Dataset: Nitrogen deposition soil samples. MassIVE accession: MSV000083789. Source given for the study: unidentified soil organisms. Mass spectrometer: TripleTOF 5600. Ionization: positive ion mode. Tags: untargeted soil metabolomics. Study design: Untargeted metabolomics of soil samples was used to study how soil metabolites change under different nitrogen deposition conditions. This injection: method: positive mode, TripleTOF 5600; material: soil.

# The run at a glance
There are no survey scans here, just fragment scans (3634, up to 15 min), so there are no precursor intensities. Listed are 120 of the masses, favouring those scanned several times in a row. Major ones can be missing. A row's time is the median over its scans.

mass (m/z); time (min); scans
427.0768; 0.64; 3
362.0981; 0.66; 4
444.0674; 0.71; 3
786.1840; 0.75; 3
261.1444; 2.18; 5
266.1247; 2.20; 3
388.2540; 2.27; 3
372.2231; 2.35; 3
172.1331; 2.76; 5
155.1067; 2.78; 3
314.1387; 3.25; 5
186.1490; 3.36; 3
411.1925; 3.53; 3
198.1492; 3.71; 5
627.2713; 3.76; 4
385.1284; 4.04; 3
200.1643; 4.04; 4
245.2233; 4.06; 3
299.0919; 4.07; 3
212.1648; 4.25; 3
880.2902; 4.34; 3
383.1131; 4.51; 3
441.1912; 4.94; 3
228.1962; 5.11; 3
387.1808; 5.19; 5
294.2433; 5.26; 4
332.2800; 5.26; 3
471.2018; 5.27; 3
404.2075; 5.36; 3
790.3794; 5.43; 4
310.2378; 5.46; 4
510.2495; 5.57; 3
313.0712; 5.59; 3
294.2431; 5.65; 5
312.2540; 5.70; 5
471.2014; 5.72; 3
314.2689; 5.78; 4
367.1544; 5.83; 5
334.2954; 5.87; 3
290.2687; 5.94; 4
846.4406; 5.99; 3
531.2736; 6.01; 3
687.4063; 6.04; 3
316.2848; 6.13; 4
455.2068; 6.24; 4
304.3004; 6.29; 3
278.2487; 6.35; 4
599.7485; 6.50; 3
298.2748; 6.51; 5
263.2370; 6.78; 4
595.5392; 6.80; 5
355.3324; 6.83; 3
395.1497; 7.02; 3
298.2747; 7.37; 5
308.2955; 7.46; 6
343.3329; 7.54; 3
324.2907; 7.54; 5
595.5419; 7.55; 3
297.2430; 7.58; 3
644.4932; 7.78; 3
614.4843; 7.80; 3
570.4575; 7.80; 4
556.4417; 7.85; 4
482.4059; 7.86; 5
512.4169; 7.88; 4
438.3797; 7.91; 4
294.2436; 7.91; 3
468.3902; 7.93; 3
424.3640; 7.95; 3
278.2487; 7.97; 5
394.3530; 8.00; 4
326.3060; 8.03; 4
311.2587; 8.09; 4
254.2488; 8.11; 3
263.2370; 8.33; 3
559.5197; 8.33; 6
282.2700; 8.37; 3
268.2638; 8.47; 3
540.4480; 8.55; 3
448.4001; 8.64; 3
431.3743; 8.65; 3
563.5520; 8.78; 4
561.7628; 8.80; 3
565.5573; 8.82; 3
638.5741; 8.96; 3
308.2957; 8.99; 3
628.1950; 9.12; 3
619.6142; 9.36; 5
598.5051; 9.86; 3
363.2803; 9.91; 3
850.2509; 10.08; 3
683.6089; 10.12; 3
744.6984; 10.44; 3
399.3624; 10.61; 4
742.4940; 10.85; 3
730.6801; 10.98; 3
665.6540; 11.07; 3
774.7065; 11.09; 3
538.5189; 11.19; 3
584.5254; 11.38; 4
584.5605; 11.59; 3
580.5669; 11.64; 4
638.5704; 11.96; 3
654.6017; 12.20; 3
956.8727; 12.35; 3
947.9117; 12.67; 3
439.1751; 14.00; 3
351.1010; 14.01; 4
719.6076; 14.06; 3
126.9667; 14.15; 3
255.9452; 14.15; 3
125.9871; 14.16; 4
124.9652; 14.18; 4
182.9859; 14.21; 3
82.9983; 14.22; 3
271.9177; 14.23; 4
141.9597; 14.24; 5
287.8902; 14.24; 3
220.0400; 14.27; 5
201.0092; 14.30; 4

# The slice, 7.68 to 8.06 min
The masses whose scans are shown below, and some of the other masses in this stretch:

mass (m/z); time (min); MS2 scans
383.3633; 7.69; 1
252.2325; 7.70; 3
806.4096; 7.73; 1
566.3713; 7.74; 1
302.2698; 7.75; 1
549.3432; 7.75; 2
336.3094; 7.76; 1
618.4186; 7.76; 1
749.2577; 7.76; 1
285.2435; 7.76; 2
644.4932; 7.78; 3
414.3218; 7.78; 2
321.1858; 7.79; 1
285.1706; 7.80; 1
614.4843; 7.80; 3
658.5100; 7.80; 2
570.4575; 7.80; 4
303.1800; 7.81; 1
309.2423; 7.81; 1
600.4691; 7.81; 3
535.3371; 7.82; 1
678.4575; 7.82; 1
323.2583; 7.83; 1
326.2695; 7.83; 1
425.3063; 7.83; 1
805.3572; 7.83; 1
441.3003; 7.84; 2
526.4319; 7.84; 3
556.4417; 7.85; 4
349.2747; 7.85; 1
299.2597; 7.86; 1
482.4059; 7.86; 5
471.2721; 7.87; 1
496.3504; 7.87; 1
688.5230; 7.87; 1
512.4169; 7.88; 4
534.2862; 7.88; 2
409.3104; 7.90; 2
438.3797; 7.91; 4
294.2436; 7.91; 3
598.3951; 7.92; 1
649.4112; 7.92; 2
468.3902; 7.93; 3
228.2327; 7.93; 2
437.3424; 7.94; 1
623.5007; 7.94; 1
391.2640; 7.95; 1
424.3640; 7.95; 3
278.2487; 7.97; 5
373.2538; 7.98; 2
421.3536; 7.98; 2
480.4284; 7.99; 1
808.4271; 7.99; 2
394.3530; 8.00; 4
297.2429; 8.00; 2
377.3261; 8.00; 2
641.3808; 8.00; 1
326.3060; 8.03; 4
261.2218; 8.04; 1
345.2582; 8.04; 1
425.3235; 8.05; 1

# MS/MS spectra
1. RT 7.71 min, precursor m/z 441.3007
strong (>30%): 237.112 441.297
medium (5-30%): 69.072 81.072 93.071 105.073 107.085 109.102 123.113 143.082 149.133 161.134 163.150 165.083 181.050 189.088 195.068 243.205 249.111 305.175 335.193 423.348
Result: Ion formula probably C28H41O4+.

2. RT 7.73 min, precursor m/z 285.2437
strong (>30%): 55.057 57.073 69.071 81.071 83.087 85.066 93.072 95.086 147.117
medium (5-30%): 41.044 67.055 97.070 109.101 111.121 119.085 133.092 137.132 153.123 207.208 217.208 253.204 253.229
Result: Ion formula C17H33O3+; adduct and structure open. Estimated probability 0.91.
Peak formulas, by exact mass: 67.055 C5H7+ | 69.071 C5H9+ | 81.071 C6H9+ | 83.087 C6H11+ | 85.066 C5H9O+ | 93.072 C7H9+ | 95.086 C7H11+ | 109.101 C8H13+ | 119.085 C9H11+ | 137.132 C10H17+ | 147.117 C11H15+

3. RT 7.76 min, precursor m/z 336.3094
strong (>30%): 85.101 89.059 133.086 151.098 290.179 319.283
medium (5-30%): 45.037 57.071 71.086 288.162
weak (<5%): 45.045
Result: Ion formula C18H42NO4+; adduct and structure open. Estimated probability 0.99.
Peak formulas, by exact mass: 57.071 C4H9+ | 71.086 C5H11+ | 85.101 C6H13+ | 151.098 C6H15O4+ | 319.283 C18H39O4+ (NH3 lost)

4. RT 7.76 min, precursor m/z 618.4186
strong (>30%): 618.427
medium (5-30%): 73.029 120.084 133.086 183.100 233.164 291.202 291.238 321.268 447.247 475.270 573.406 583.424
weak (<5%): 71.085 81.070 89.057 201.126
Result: Low-mass fragments fit 73.029 C3H5O2+, 71.085 C5H11+.

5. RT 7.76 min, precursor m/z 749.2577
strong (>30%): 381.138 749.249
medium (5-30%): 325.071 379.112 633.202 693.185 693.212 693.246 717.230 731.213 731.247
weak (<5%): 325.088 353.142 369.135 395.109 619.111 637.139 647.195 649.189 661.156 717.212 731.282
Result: Losses from the precursor: H2O to 731.247, CH4O to 717.230.

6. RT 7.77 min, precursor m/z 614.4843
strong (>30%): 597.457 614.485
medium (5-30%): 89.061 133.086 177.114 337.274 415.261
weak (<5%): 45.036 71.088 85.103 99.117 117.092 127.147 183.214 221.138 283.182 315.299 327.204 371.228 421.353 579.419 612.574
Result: Tentatively CCCCCCCCCCCCCOCCOCCOCCOCCOCCOCCOCCOCCOCCO or a related isomer (C31H64O10, [M+NH4]+). Estimated probability 0.51.
Peak formulas, by exact mass: 89.061 C4H9O2+ | 99.117 C7H15+ | 133.086 C6H13O3+ | 221.138 C10H21O5+ | 337.274 C21H37O3+ | 421.353 C23H49O6+ | 597.457 C31H65O10+ (NH3 lost) | 614.485 precursor
Chance of each structure for C31H64O10 [M+NH4]+: CCCCCCCCCCCCCOCCOCCOCCOCCOCCOCCOCCOCCOCCO, p=0.37 | CC(C)CCCCCCCCCCOCCOCCOCCOCCOCCOCCOCCOCCOCCO, p=0.06 | CCCCCCCCCCC(C)COCCOCCOCCOCCOCCOCCOCCOCCOCCO, p=0.04 | other, p=0.53

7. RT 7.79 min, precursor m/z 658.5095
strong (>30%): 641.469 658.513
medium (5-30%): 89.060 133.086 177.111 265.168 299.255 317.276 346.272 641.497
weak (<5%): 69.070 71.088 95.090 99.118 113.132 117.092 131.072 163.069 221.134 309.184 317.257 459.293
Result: Low-mass fragments fit 117.092 C6H13O2+, 113.132 C8H17+, 99.118 C7H15+, 89.060 C4H9O2+, 69.070 C5H9+. Possible markers: 89.060 (polyethylene glycol unit).

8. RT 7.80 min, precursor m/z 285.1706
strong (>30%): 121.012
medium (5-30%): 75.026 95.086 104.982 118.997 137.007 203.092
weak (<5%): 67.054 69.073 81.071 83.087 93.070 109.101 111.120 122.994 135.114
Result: Formula candidates: C15H25O5+, score 0.76; C16H29S2+, score 0.08. If right, neutral C15H24O5, [M+H]+. If C15H25O5+: peaks explained: 203.092 C9H15O5+, 121.012 C3H5O5+, 118.997 C3H3O5+, 104.982 C2HO5+, 95.086 C7H11+, 81.071 C6H9+.

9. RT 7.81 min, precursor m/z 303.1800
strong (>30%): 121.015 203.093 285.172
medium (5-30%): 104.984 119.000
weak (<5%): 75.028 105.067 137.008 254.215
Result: Formula candidates: C16H23N4O2+, score 0.13.

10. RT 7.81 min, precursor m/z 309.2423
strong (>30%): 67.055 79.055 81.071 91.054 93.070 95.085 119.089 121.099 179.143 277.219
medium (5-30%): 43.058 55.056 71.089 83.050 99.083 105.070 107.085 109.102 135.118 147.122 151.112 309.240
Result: A weak lead: FA 18:3;O methyl ester, C19H32O3, [M+H]+. Estimated probability 0.69.
Peak formulas, by exact mass: 55.056 C4H7+ | 67.055 C5H7+ | 79.055 C6H7+ | 81.071 C6H9+ | 83.050 C5H7O+ | 91.054 C7H7+ | 93.070 C7H9+ | 95.085 C7H11+ | 105.070 C8H9+ | 107.085 C8H11+ | 109.102 C8H13+ | 135.118 C10H15+ | 151.112 C10H15O+ | 179.143 C12H19O+ | 277.219 C18H29O2+ (CH4O lost) | 309.240 precursor

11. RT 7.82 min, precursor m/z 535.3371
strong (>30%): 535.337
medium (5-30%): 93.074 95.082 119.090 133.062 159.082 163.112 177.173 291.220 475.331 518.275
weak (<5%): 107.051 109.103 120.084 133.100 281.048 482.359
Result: Ion formula C32H48NaO5+; adduct and structure open. This ion alone may not settle the call.

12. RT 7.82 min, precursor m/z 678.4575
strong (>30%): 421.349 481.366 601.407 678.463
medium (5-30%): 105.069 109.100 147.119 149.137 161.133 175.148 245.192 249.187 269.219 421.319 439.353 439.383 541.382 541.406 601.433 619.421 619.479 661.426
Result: Ion formula probably C38H64NO9+. Estimated probability 0.89.
Peak formulas, by exact mass: 105.069 C8H9+ | 109.100 C8H13+ | 147.119 C11H15+ | 161.133 C12H17+ | 175.148 C13H19+ | 245.192 C17H25O+ | 249.187 C16H25O2+ | 421.319 C22H45O7+ | 421.349 C30H45O+ | 481.366 C32H49O3+ | 541.406 C31H57O7+ | 601.407 C36H57O7+ (C2H7NO2 lost) | 601.433 C33H61O9+ (C5H3N lost) | 619.421 C36H59O8+ (C2H5NO lost) | 661.426 C38H61O9+ (NH3 lost) | 678.463 precursor

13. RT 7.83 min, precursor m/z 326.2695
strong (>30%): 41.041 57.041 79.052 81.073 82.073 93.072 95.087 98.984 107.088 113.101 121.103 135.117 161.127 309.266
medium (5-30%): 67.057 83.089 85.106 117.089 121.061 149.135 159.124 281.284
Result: Comes out with scan 10, and together they fit one molecule, C19H32O3, as [M+H]+ there and [M+NH4]+ here. The ion is then C19H36NO3+.

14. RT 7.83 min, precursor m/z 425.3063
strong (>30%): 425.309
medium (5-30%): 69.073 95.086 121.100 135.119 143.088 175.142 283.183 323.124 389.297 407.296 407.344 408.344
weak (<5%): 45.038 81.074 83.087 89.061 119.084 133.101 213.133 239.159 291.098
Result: Ion formula probably C28H41O3+. This scan alone may not settle the call.

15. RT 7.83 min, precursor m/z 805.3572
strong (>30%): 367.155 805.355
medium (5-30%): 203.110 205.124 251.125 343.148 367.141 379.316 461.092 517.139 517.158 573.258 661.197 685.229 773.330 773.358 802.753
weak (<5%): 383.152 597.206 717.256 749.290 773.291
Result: Losses from the precursor: CH4O to 773.330, C4H8 to 749.290.

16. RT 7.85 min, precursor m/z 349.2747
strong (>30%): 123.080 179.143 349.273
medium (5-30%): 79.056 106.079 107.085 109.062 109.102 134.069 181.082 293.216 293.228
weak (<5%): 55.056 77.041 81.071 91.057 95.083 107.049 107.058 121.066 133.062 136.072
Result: Ion formula C22H37O3+; adduct and structure open. Estimated probability 0.90.
Peak formulas, by exact mass: 55.056 C4H7+ | 79.056 C6H7+ | 107.049 C7H7O+ | 107.085 C8H11+ | 109.102 C8H13+ | 123.080 C8H11O+ | 179.143 C12H19O+ | 349.273 precursor
Chance of each structure for C22H36O3 [M+H]+: 12,15-Epoxy-13,14-dimethyleicosa-10,12,14-trienoic acid, CCCCCc1oc(C=CCCCCCCCCC(=O)O)c(C)c1C, p=0.34 | other, p=0.66

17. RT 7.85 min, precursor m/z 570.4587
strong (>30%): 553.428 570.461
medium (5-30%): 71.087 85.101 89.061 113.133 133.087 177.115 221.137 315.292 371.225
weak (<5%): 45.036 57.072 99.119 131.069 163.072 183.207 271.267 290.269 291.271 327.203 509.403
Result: C29H64NO9+; most likely C29H60O9 as [M+NH4]+. No structure assigned. Estimated probability 0.93.
Peak formulas, by exact mass: 71.087 C5H11+ | 85.101 C6H13+ | 89.061 C4H9O2+ | 113.133 C8H17+ | 133.087 C6H13O3+ | 221.137 C10H21O5+ | 371.225 C16H35O9+ | 509.403 C27H57O8+ (C2H7NO lost) | 553.428 C29H61O9+ (NH3 lost) | 570.461 precursor
Chance of each structure for C29H60O9 [M+NH4]+: CCCCCCCCCCCCCOCCOCCOCCOCCOCCOCCOCCOCCO, p=0.33 | CC(C)CCCCCCCCCCOCCOCCOCCOCCOCCOCCOCCOCCO, p=0.07 | other, p=0.60

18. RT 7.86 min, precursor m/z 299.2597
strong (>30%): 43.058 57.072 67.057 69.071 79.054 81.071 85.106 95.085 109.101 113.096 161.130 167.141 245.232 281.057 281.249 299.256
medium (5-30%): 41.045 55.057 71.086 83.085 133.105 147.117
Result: Ion formula C18H35O3+; adduct and structure open. Estimated probability 0.99.
Peak formulas, by exact mass: 69.071 C5H9+ | 71.086 C5H11+ | 79.054 C6H7+ | 81.071 C6H9+ | 83.085 C6H11+ | 95.085 C7H11+ | 109.101 C8H13+ | 113.096 C7H13O+ | 147.117 C11H15+ | 281.249 C18H33O2+ (H2O lost) | 299.256 precursor
Chance of each structure: FA 18:1+1O, CCCCCCCCC1OC1CCCCCCCC(=O)O as [M+H]+, p=0.26 | 9,10-Dihydroxystearic acid, CCCCCCCCC(O)C(O)CCCCCCCC(=O)O as [M+H-H2O]+, p=0.09 | 12-Oxooctadecanoic acid, CCCCCCC(=O)CCCCCCCCCCC(=O)O as [M+H]+, p=0.08 | 10-Oxooctadecanoic acid, CCCCCCCCC(=O)CCCCCCCCC(=O)O as [M+H]+, p=0.05 | other, p=0.52

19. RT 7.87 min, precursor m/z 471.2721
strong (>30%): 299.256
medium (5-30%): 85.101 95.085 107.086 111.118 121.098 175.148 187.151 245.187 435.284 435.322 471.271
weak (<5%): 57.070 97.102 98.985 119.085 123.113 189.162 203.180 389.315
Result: Probably LPG 15:0, C21H43O9P, as [M+H]+. This scan alone may not settle the call. Estimated probability 0.72.
Peak formulas, by exact mass: 85.101 C6H13+ | 95.085 C7H11+ | 107.086 C8H11+ | 111.118 C8H15+ | 175.148 C13H19+ | 299.256 C18H35O3+ | 471.271 precursor

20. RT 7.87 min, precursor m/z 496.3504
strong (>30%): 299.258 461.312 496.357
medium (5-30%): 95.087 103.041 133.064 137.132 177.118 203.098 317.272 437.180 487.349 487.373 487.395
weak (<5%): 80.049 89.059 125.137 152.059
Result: Losses from the precursor: H2O + NH3 to 461.312. Low-mass fragments fit 95.087 C7H11+.

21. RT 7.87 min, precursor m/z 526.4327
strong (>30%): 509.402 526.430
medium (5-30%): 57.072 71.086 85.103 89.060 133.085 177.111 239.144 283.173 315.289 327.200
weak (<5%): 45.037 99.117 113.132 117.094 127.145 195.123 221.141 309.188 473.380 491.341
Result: C27H60NO8+; most likely C27H56O8 as [M+NH4]+. No structure assigned. Estimated probability 0.88.
Peak formulas, by exact mass: 71.086 C5H11+ | 85.103 C6H13+ | 99.117 C7H15+ | 113.132 C8H17+ | 327.200 C14H31O8+ | 509.402 C27H57O8+ (NH3 lost) | 526.430 precursor
Chance of each structure for C27H56O8 [M+NH4]+: CCCCCCCCCCCCCOCCOCCOCCOCCOCCOCCOCCO, p=0.23 | CC(C)CCCCCCCCCCOCCOCCOCCOCCOCCOCCOCCO, p=0.16 | other, p=0.61

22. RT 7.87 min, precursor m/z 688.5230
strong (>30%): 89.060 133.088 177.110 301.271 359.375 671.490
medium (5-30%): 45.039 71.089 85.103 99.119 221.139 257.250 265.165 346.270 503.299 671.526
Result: C34H74NO12+; most likely C34H70O12 as [M+NH4]+. No structure assigned. Estimated probability 0.81.
Peak formulas, by exact mass: 89.060 C4H9O2+ | 133.088 C6H13O3+ | 221.139 C10H21O5+ | 257.250 C16H33O2+ | 265.165 C12H25O6+ | 671.490 C34H71O12+ (NH3 lost)
Chance of each structure for C34H70O12 [M+NH4]+: CCCCCCCCCCCCOCCOCCOCCOCCOCCOCCOCCOCCOCCOCCOCCO, p=0.44 | CCCCCCCOCCOCCOCCOCCOCCOCCOCCOCCOCCOCCOCCOCCCCC, p=0.13 | CCCCCCCCCOCCOCCOCCOCCOCCOCCOCCOCCOCCOCCOCCOCCC, p=0.05 | CCCCCCOCCOCCOCCOCCOCCOCCOCCOCCOCCOCCOCCOCCCCCC, p=0.04 | CCCCCCCCOCCOCCOCCOCCOCCOCCOCCOCCOCCOCCOCCOCCCC, p=0.03 | other, p=0.31

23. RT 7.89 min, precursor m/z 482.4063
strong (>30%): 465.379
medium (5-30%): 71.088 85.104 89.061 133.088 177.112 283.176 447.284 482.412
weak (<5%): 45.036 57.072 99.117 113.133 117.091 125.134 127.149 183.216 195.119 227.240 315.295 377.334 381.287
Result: C25H56NO7+; most likely C25H52O7 as [M+NH4]+. No structure assigned. Estimated probability 0.87. Class: Organooxygen compounds.
Peak formulas, by exact mass: 113.133 C8H17+ | 127.149 C9H19+ | 283.176 C12H27O7+ | 465.379 C25H53O7+ (NH3 lost)
Chance of each structure for C25H52O7 [M+NH4]+: CCCCCCCCCCCCCOCCOCCOCCOCCOCCOCCO, p=0.33 | CC(C)CCCCCCCCCCOCCOCCOCCOCCOCCOCCO, p=0.15 | other, p=0.52

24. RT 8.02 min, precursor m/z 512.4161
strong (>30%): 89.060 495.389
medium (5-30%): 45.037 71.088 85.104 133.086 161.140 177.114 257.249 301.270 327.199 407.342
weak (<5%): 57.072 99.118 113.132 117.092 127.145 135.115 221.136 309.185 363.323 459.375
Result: Tentatively Dodecylheptaglycol, CCCCCCCCCCCCOCCOCCOCCOCCOCCOCCOCCO or a related isomer (C26H54O8, [M+NH4]+). Estimated probability 0.66.
Peak formulas, by exact mass: 89.060 C4H9O2+ | 133.086 C6H13O3+ | 257.249 C16H33O2+ | 327.199 C14H31O8+ | 363.323 C24H43O2+ | 495.389 C26H55O8+ (NH3 lost)

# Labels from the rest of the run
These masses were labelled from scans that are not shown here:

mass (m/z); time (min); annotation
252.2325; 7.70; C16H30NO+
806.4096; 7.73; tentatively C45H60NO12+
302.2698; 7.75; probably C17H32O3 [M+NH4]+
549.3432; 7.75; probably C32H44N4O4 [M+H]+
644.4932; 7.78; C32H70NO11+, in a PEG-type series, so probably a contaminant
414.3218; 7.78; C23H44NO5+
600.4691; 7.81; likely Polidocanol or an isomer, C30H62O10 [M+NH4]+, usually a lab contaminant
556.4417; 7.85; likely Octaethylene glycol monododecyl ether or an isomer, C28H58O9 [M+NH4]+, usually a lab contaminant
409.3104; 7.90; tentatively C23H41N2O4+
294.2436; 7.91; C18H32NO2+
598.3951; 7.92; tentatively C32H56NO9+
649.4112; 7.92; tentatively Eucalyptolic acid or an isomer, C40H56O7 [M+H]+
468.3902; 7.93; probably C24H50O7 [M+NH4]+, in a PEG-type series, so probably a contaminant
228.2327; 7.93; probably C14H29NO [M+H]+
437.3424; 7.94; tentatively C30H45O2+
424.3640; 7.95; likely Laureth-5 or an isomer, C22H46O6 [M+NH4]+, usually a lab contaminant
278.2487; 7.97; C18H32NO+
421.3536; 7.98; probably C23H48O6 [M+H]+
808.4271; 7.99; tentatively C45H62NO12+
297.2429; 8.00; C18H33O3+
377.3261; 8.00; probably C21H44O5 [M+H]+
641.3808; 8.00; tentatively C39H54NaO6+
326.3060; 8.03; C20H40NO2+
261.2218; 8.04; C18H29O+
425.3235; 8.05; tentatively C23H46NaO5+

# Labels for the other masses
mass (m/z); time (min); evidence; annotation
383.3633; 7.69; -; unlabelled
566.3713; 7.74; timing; probably [M+NH4]+ of the molecule that gives 549.3432 (C32H44N4O4)
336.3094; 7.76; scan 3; C18H42NO4+
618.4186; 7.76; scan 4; unlabelled
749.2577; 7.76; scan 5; unlabelled
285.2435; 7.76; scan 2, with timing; probably [M+H]+ of the molecule that gives 302.2698 (C17H32O3)
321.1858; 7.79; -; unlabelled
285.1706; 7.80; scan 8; unlabelled
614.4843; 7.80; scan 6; tentatively CCCCCCCCCCCCCOCCOCCOCCOCCOCCOCCOCCOCCOCCO or an isomer, C31H64O10 [M+NH4]+, usually a lab contaminant
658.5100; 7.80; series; probably a PEG-type polymer or detergent, in a series 44.026 Da apart in neutral mass
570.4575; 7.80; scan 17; probably C29H60O9 [M+NH4]+, in a PEG-type series, so probably a contaminant
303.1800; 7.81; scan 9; unlabelled
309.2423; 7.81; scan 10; tentatively FA 18:3;O methyl ester, C19H32O3 [M+H]+
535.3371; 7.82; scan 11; probably C32H48NaO5+
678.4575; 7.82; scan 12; tentatively C38H64NO9+
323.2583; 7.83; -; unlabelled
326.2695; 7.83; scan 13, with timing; probably [M+NH4]+ of the molecule that gives 309.2423 (tentatively FA 18:3;O methyl ester)
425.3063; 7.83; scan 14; tentatively C28H41O3+
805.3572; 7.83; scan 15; unlabelled
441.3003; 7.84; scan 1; tentatively C28H41O4+
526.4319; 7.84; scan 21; probably C27H56O8 [M+NH4]+, in a PEG-type series, so probably a contaminant
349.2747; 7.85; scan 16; C22H37O3+
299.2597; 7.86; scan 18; C18H35O3+
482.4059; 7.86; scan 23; probably C25H52O7 [M+NH4]+, in a PEG-type series, so probably a contaminant
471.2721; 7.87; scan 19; likely LPG 15:0, C21H43O9P [M+H]+
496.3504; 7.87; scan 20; unlabelled
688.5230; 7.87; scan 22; probably C34H70O12 [M+NH4]+, in a PEG-type series, so probably a contaminant
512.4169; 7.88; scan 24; tentatively Dodecylheptaglycol or an isomer, C26H54O8 [M+NH4]+, usually a lab contaminant
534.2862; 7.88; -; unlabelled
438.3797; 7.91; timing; probably [M+NH4]+ of the molecule that gives 421.3536 (C23H48O6)
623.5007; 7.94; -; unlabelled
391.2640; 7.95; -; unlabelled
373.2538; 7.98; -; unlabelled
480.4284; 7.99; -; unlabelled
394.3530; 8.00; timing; probably [M+NH4]+ of the molecule that gives 377.3261 (C21H44O5)
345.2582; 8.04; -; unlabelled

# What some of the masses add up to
- At 7.75 min, 2 masses probably come from one molecule, C17H32O3: 302.2698 [M+NH4]+ and 285.2435 [M+H]+.
- At 7.75 min, 2 masses probably come from one molecule, C32H44N4O4: 549.3432 [M+H]+ and 566.3713 [M+NH4]+.
- At 7.81 min, 2 masses probably come from one molecule, tentatively FA 18:3;O methyl ester (C19H32O3): 309.2423 [M+H]+ and 326.2695 [M+NH4]+.
- At 7.98 min, 2 masses probably come from one molecule, C23H48O6: 421.3536 [M+H]+ and 438.3797 [M+NH4]+.
- At 8.00 min, 2 masses probably come from one molecule, C21H44O5: 377.3261 [M+H]+ and 394.3530 [M+NH4]+.